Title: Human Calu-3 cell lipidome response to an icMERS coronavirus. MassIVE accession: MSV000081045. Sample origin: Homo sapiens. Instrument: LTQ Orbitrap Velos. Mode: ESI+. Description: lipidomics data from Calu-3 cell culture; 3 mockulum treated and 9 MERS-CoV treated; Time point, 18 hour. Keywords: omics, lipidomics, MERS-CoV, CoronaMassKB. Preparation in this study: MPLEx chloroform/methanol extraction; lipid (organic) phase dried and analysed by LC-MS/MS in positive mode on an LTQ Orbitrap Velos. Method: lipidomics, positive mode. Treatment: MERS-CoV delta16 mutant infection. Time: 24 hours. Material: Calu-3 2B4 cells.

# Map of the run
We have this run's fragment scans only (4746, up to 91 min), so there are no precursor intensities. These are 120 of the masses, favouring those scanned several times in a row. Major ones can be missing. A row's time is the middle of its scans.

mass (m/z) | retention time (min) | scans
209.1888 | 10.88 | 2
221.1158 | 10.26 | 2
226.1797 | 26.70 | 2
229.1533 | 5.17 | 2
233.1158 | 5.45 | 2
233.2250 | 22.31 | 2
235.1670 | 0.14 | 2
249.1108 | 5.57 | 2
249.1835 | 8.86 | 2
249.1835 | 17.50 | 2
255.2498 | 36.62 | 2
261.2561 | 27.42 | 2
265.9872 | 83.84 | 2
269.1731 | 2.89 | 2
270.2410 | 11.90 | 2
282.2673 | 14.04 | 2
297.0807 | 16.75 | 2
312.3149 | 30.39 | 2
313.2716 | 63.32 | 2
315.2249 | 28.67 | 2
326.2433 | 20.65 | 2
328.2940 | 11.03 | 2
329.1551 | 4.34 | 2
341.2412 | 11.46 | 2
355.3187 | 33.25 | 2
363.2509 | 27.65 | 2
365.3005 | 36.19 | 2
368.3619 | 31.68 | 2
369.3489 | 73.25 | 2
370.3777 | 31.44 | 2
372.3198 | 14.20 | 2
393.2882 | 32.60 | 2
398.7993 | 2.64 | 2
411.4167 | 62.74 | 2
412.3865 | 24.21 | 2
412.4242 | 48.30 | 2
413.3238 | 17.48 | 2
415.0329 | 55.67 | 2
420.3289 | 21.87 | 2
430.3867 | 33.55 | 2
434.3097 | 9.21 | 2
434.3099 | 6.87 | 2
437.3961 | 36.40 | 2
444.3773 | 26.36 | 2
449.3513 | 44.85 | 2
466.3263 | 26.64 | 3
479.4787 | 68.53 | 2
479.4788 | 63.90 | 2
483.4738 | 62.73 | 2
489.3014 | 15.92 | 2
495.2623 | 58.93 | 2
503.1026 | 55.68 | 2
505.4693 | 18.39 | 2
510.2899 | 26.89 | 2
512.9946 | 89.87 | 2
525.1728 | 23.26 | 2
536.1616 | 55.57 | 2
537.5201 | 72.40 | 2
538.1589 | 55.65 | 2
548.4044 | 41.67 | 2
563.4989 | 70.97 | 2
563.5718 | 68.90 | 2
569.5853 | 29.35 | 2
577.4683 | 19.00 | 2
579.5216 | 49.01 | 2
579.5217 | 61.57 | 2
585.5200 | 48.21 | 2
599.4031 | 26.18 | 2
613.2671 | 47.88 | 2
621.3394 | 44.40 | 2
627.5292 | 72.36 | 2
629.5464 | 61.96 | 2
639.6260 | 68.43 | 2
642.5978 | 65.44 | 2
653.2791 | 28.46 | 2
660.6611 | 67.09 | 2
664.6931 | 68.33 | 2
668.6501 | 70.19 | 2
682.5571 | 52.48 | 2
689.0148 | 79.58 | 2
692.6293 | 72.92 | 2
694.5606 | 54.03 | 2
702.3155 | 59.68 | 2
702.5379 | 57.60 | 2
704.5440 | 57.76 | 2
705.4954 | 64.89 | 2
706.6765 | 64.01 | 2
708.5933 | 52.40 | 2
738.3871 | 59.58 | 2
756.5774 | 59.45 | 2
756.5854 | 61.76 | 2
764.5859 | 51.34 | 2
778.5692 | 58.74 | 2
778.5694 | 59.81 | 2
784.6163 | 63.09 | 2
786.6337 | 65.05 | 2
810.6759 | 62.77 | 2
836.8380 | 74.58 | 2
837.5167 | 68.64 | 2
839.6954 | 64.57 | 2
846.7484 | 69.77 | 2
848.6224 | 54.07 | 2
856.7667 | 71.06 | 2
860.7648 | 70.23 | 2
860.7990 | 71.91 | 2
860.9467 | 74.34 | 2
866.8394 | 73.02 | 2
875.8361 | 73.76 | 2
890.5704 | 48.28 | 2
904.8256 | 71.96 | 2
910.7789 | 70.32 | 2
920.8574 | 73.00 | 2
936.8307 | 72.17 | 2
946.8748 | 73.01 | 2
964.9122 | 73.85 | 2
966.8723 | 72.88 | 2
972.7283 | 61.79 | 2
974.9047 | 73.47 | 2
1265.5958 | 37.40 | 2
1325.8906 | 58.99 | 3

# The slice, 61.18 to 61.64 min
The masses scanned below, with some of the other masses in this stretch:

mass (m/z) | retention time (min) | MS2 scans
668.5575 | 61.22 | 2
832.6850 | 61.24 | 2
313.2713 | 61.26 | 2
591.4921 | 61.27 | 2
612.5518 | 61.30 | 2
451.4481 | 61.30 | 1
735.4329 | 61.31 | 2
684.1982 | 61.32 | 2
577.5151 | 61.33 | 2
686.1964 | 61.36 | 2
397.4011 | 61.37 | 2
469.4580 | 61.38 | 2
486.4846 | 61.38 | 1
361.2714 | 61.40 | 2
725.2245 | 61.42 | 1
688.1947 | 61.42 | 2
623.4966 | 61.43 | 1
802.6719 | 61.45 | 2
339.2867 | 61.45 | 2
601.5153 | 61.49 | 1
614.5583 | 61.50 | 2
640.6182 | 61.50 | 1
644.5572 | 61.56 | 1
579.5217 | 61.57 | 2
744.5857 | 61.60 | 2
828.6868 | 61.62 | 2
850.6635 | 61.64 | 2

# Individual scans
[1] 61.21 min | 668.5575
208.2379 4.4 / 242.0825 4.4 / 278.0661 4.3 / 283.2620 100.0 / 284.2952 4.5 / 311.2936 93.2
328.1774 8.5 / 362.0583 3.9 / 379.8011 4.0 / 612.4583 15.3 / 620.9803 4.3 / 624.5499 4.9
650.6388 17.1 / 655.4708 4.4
Best ion formula, uncertain: C43H74NO4+. This scan alone may not settle the call.
Annotated peaks: 283.2620 C18H35O2+; 284.2952 C18H38NO+; 311.2936 C20H39O2+

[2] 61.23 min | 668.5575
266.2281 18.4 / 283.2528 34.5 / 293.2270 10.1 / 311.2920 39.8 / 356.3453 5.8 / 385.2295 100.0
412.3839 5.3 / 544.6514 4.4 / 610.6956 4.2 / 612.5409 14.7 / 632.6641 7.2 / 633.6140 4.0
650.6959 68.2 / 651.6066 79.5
Best ion formula, uncertain: C43H74NO4+. This scan alone may not settle the call.

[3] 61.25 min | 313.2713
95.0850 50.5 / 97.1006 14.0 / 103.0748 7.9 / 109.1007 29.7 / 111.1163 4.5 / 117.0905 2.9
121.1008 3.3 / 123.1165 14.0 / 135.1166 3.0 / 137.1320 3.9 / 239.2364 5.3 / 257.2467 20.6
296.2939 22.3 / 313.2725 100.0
Ion formula C19H37O3+; adduct and structure open. Possibly formed in the source.
Annotated peaks: 95.0850 C7H11+; 97.1006 C7H13+; 103.0748 C5H11O2+; 109.1007 C8H13+; 111.1163 C8H15+; 117.0905 C6H13O2+; 121.1008 C9H13+; 123.1165 C9H15+; 135.1166 C10H15+; 137.1320 C10H17+; 239.2364 C16H31O+ (loss of C3H6O2); 257.2467 C16H33O2+ (loss of C3H4O); 313.2725 precursor

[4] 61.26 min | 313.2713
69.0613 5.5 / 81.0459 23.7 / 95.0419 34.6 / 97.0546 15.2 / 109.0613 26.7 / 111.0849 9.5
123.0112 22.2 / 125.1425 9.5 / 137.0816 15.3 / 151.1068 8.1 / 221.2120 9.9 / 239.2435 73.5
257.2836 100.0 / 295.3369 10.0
Best ion formula, uncertain: C19H37O3+. Possibly formed in the source. Much of the strong signal is not assigned to this ion.

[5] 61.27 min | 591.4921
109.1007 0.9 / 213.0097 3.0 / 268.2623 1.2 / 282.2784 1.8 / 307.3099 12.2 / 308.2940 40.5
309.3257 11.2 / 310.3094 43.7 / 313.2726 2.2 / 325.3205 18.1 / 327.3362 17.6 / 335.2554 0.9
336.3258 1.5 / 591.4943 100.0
Best ion formula, uncertain: C35H68NaO5+. Much of the strong signal is not assigned to this ion.

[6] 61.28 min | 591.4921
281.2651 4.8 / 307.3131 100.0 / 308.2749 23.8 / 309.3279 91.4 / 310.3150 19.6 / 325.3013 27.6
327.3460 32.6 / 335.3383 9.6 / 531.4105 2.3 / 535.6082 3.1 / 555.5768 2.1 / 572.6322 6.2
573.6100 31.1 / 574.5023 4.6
Ion formula C35H68NaO5+; adduct and structure open. This scan alone may not settle the call.

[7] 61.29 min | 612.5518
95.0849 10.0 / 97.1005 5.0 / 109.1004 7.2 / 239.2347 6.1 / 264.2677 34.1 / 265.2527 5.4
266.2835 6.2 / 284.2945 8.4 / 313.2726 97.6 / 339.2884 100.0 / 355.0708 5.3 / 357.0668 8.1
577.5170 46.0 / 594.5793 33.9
Ion formula C37H74NO5+; adduct and structure open. Class: Glycerolipids.
Annotated peaks: 95.0849 C7H11+; 97.1005 C7H13+; 109.1004 C8H13+; 264.2677 C18H34N+; 265.2527 C18H33O+; 266.2835 C18H36N+; 284.2945 C18H38NO+; 313.2726 C19H37O3+; 339.2884 C21H39O3+; 577.5170 C37H69O4+ (loss of H2O + NH3)

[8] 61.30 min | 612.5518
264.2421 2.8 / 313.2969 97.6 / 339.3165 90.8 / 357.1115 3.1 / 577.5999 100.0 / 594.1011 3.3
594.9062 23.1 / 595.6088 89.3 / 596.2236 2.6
Best ion formula, uncertain: C37H74NO5+. Much of the strong signal is not assigned to this ion.

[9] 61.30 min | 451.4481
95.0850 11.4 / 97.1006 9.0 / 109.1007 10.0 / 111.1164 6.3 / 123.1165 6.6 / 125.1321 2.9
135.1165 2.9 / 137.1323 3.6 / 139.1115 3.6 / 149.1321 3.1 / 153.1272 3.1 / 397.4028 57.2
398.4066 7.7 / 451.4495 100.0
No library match. Formula candidates: C30H59O2+, score 0.88. Assuming C30H59O2+: assigned product ions: 397.4028 C26H53O2+, 153.1272 C10H17O+, 149.1321 C11H17+, 139.1115 C9H15O+, 137.1323 C10H17+, 135.1165 C10H15+, 125.1321 C9H17+, 123.1165 C9H15+, 111.1164 C8H15+, 109.1007 C8H13+, 97.1006 C7H13+, 95.0850 C7H11+.

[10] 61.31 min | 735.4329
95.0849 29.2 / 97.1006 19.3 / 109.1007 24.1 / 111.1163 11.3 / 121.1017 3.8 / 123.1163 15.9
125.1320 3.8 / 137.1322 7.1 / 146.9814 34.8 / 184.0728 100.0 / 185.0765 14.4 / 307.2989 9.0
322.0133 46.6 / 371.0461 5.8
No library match. No formula scored well. Fragments with one fitting formula: 137.1322 C10H17+, 123.1163 C9H15+, 111.1163 C8H15+, 109.1007 C8H13+, 97.1006 C7H13+, 95.0849 C7H11+.

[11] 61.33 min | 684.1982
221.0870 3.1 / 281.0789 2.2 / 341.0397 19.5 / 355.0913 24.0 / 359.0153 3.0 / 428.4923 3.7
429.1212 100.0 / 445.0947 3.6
Likely siloxane background ion. This scan alone may not settle the call.

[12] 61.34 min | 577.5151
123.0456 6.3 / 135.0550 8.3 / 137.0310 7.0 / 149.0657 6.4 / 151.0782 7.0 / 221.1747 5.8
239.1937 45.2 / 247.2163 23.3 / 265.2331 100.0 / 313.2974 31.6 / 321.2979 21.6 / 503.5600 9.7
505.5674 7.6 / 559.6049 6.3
Ion formula C37H69O4+; adduct and structure open. This scan alone may not settle the call.

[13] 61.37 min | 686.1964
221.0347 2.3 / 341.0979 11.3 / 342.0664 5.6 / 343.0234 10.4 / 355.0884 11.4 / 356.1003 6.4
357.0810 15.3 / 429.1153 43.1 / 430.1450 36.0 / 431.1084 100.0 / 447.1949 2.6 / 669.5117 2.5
Likely siloxane background ion. This scan alone may not settle the call.

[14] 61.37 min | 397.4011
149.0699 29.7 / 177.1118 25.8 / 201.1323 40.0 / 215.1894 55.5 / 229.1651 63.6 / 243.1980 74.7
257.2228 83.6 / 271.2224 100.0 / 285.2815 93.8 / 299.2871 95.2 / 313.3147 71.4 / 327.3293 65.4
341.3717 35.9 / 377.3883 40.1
Best ion formula, uncertain: C26H53O2+. Much of the strong signal is not assigned to this ion.

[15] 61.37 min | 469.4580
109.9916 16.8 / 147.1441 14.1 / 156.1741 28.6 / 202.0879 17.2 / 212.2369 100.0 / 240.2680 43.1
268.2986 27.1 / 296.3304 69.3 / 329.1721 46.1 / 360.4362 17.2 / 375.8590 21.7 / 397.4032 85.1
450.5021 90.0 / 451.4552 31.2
Best ion formula, uncertain: C30H61O3+. This scan alone may not settle the call.

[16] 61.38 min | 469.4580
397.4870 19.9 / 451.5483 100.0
Best ion formula, uncertain: C30H61O3+. This scan alone may not settle the call. Much of the strong signal is not assigned to this ion.

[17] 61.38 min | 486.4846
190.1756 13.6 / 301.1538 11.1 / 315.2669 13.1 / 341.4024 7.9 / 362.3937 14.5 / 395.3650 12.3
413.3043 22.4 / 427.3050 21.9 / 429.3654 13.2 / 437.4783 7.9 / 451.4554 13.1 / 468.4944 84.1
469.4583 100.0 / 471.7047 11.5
Best ion formula, uncertain: C30H64NO3+.

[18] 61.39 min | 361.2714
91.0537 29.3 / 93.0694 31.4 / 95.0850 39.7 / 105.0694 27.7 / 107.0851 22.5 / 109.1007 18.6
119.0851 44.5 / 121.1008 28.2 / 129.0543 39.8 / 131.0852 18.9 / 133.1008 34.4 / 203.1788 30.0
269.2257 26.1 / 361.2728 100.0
Ion formula C23H37O3+; adduct and structure open.
Annotated peaks: 91.0537 C7H7+; 93.0694 C7H9+; 95.0850 C7H11+; 105.0694 C8H9+; 107.0851 C8H11+; 109.1007 C8H13+; 119.0851 C9H11+; 121.1008 C9H13+; 129.0543 C6H9O3+; 131.0852 C10H11+; 133.1008 C10H13+; 203.1788 C15H23+; 269.2257 C20H29+ (loss of C3H8O3); 361.2728 precursor

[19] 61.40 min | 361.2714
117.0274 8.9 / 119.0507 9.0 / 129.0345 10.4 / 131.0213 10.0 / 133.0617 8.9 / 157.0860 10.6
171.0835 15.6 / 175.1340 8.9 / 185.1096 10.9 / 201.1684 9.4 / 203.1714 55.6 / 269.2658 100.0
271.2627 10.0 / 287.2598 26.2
Best ion formula, uncertain: C23H37O3+. Much of the strong signal is not assigned to this ion.

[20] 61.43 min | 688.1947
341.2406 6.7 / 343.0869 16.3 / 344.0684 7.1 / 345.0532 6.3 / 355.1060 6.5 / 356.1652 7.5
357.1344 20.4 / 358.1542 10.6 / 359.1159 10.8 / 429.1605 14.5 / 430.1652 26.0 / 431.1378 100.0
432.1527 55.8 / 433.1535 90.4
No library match. Formula candidates: C34H35NNaO13+, score 0.10.

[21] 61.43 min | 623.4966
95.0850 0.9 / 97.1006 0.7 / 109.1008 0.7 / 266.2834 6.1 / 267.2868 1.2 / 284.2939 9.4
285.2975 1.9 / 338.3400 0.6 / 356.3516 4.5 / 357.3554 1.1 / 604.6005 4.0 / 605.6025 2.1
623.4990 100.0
Best ion formula, uncertain: C39H68NaO4+. This ion alone may not settle the call.

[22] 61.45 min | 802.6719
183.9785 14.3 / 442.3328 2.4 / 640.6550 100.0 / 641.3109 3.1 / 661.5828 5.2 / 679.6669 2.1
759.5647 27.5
Ion formula C46H92NO9+; adduct and structure open. This scan alone may not settle the call.

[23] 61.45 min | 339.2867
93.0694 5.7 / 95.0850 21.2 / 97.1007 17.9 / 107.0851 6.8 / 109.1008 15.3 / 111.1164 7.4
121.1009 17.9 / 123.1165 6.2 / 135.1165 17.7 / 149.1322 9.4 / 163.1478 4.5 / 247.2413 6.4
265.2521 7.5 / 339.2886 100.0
Ion formula C21H39O3+; adduct and structure open.
Annotated peaks: 93.0694 C7H9+; 95.0850 C7H11+; 97.1007 C7H13+; 107.0851 C8H11+; 109.1008 C8H13+; 111.1164 C8H15+; 121.1009 C9H13+; 123.1165 C9H15+; 135.1165 C10H15+; 149.1322 C11H17+; 163.1478 C12H19+; 247.2413 C18H31+ (loss of C3H8O3); 265.2521 C18H33O+ (loss of C3H6O2); 339.2886 precursor

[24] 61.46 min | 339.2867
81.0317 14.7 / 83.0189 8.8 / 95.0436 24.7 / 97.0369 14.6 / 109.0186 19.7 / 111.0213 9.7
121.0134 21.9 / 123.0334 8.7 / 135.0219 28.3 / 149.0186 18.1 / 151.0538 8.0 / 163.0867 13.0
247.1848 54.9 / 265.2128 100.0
Ion formula C21H39O3+; adduct and structure open. This scan alone may not settle the call. Much of the strong signal is not assigned to this ion.

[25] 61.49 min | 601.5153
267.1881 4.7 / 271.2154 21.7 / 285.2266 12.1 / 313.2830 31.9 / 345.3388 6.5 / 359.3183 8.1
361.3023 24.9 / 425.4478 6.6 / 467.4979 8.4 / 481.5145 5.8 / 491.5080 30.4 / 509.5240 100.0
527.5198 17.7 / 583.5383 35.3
Best ion formula, uncertain: C39H69O4+. Much of the strong signal is not assigned to this ion.

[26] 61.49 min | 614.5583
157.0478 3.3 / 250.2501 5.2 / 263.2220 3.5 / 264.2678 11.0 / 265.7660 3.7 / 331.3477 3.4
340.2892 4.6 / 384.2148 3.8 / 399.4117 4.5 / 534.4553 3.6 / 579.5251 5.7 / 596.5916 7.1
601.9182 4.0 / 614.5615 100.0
Likely inorganic or metal-containing ion. This scan alone may not settle the call.

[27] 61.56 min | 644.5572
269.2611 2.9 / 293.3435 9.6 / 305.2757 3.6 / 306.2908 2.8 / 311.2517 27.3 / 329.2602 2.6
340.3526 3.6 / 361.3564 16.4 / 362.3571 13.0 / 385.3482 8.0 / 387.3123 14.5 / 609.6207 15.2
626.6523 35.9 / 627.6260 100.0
Best ion formula, uncertain: C41H74NO4+. This ion alone may not settle the call.

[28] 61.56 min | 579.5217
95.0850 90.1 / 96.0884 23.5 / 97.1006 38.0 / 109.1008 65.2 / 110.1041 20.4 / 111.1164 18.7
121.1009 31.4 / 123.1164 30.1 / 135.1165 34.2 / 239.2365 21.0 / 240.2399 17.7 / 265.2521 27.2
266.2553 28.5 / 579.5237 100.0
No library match. No formula scored well. Fragments with one fitting formula: 135.1165 C10H15+, 123.1164 C9H15+, 121.1009 C9H13+, 111.1164 C8H15+, 109.1008 C8H13+, 97.1006 C7H13+, 95.0850 C7H11+.

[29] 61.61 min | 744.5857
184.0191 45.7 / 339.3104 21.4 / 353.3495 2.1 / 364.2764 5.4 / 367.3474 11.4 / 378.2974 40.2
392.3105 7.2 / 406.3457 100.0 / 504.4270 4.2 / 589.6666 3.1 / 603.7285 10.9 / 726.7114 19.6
Ion formula C42H83NO7P+; adduct and structure open. This scan alone may not settle the call.

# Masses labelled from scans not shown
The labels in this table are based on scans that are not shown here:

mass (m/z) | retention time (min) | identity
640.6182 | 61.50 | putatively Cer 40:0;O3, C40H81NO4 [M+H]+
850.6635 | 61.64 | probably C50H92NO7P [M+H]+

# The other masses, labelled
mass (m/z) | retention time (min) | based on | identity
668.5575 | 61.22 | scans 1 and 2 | tentatively C43H74NO4+
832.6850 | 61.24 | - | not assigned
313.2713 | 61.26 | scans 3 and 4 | C19H37O3+
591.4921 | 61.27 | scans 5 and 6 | tentatively C35H68NaO5+ (the spectrum may be mixed)
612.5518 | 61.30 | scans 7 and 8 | C37H74NO5+
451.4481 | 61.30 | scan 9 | not assigned
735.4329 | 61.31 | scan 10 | not assigned
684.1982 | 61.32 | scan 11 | probably a siloxane background ion
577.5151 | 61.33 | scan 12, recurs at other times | probably C37H69O4+ (perhaps background, or a peak's tail)
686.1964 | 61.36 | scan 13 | probably a siloxane background ion
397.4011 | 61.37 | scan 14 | tentatively C26H53O2+ (the spectrum may be mixed)
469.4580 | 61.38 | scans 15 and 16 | tentatively C30H61O3+
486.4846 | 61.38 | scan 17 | tentatively C30H64NO3+
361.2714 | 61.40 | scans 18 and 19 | C23H37O3+
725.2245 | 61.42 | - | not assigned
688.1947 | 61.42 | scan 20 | not assigned
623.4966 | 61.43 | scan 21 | tentatively C39H68NaO4+
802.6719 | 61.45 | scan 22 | probably C46H92NO9+
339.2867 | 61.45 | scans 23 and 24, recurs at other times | C21H39O3+ (perhaps background, or a peak's tail)
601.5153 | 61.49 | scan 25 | tentatively C39H69O4+ (the spectrum may be mixed)
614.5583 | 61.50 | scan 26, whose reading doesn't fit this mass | not assigned
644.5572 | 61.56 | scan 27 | tentatively C41H74NO4+
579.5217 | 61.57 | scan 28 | not assigned
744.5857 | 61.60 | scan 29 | probably C42H83NO7P+
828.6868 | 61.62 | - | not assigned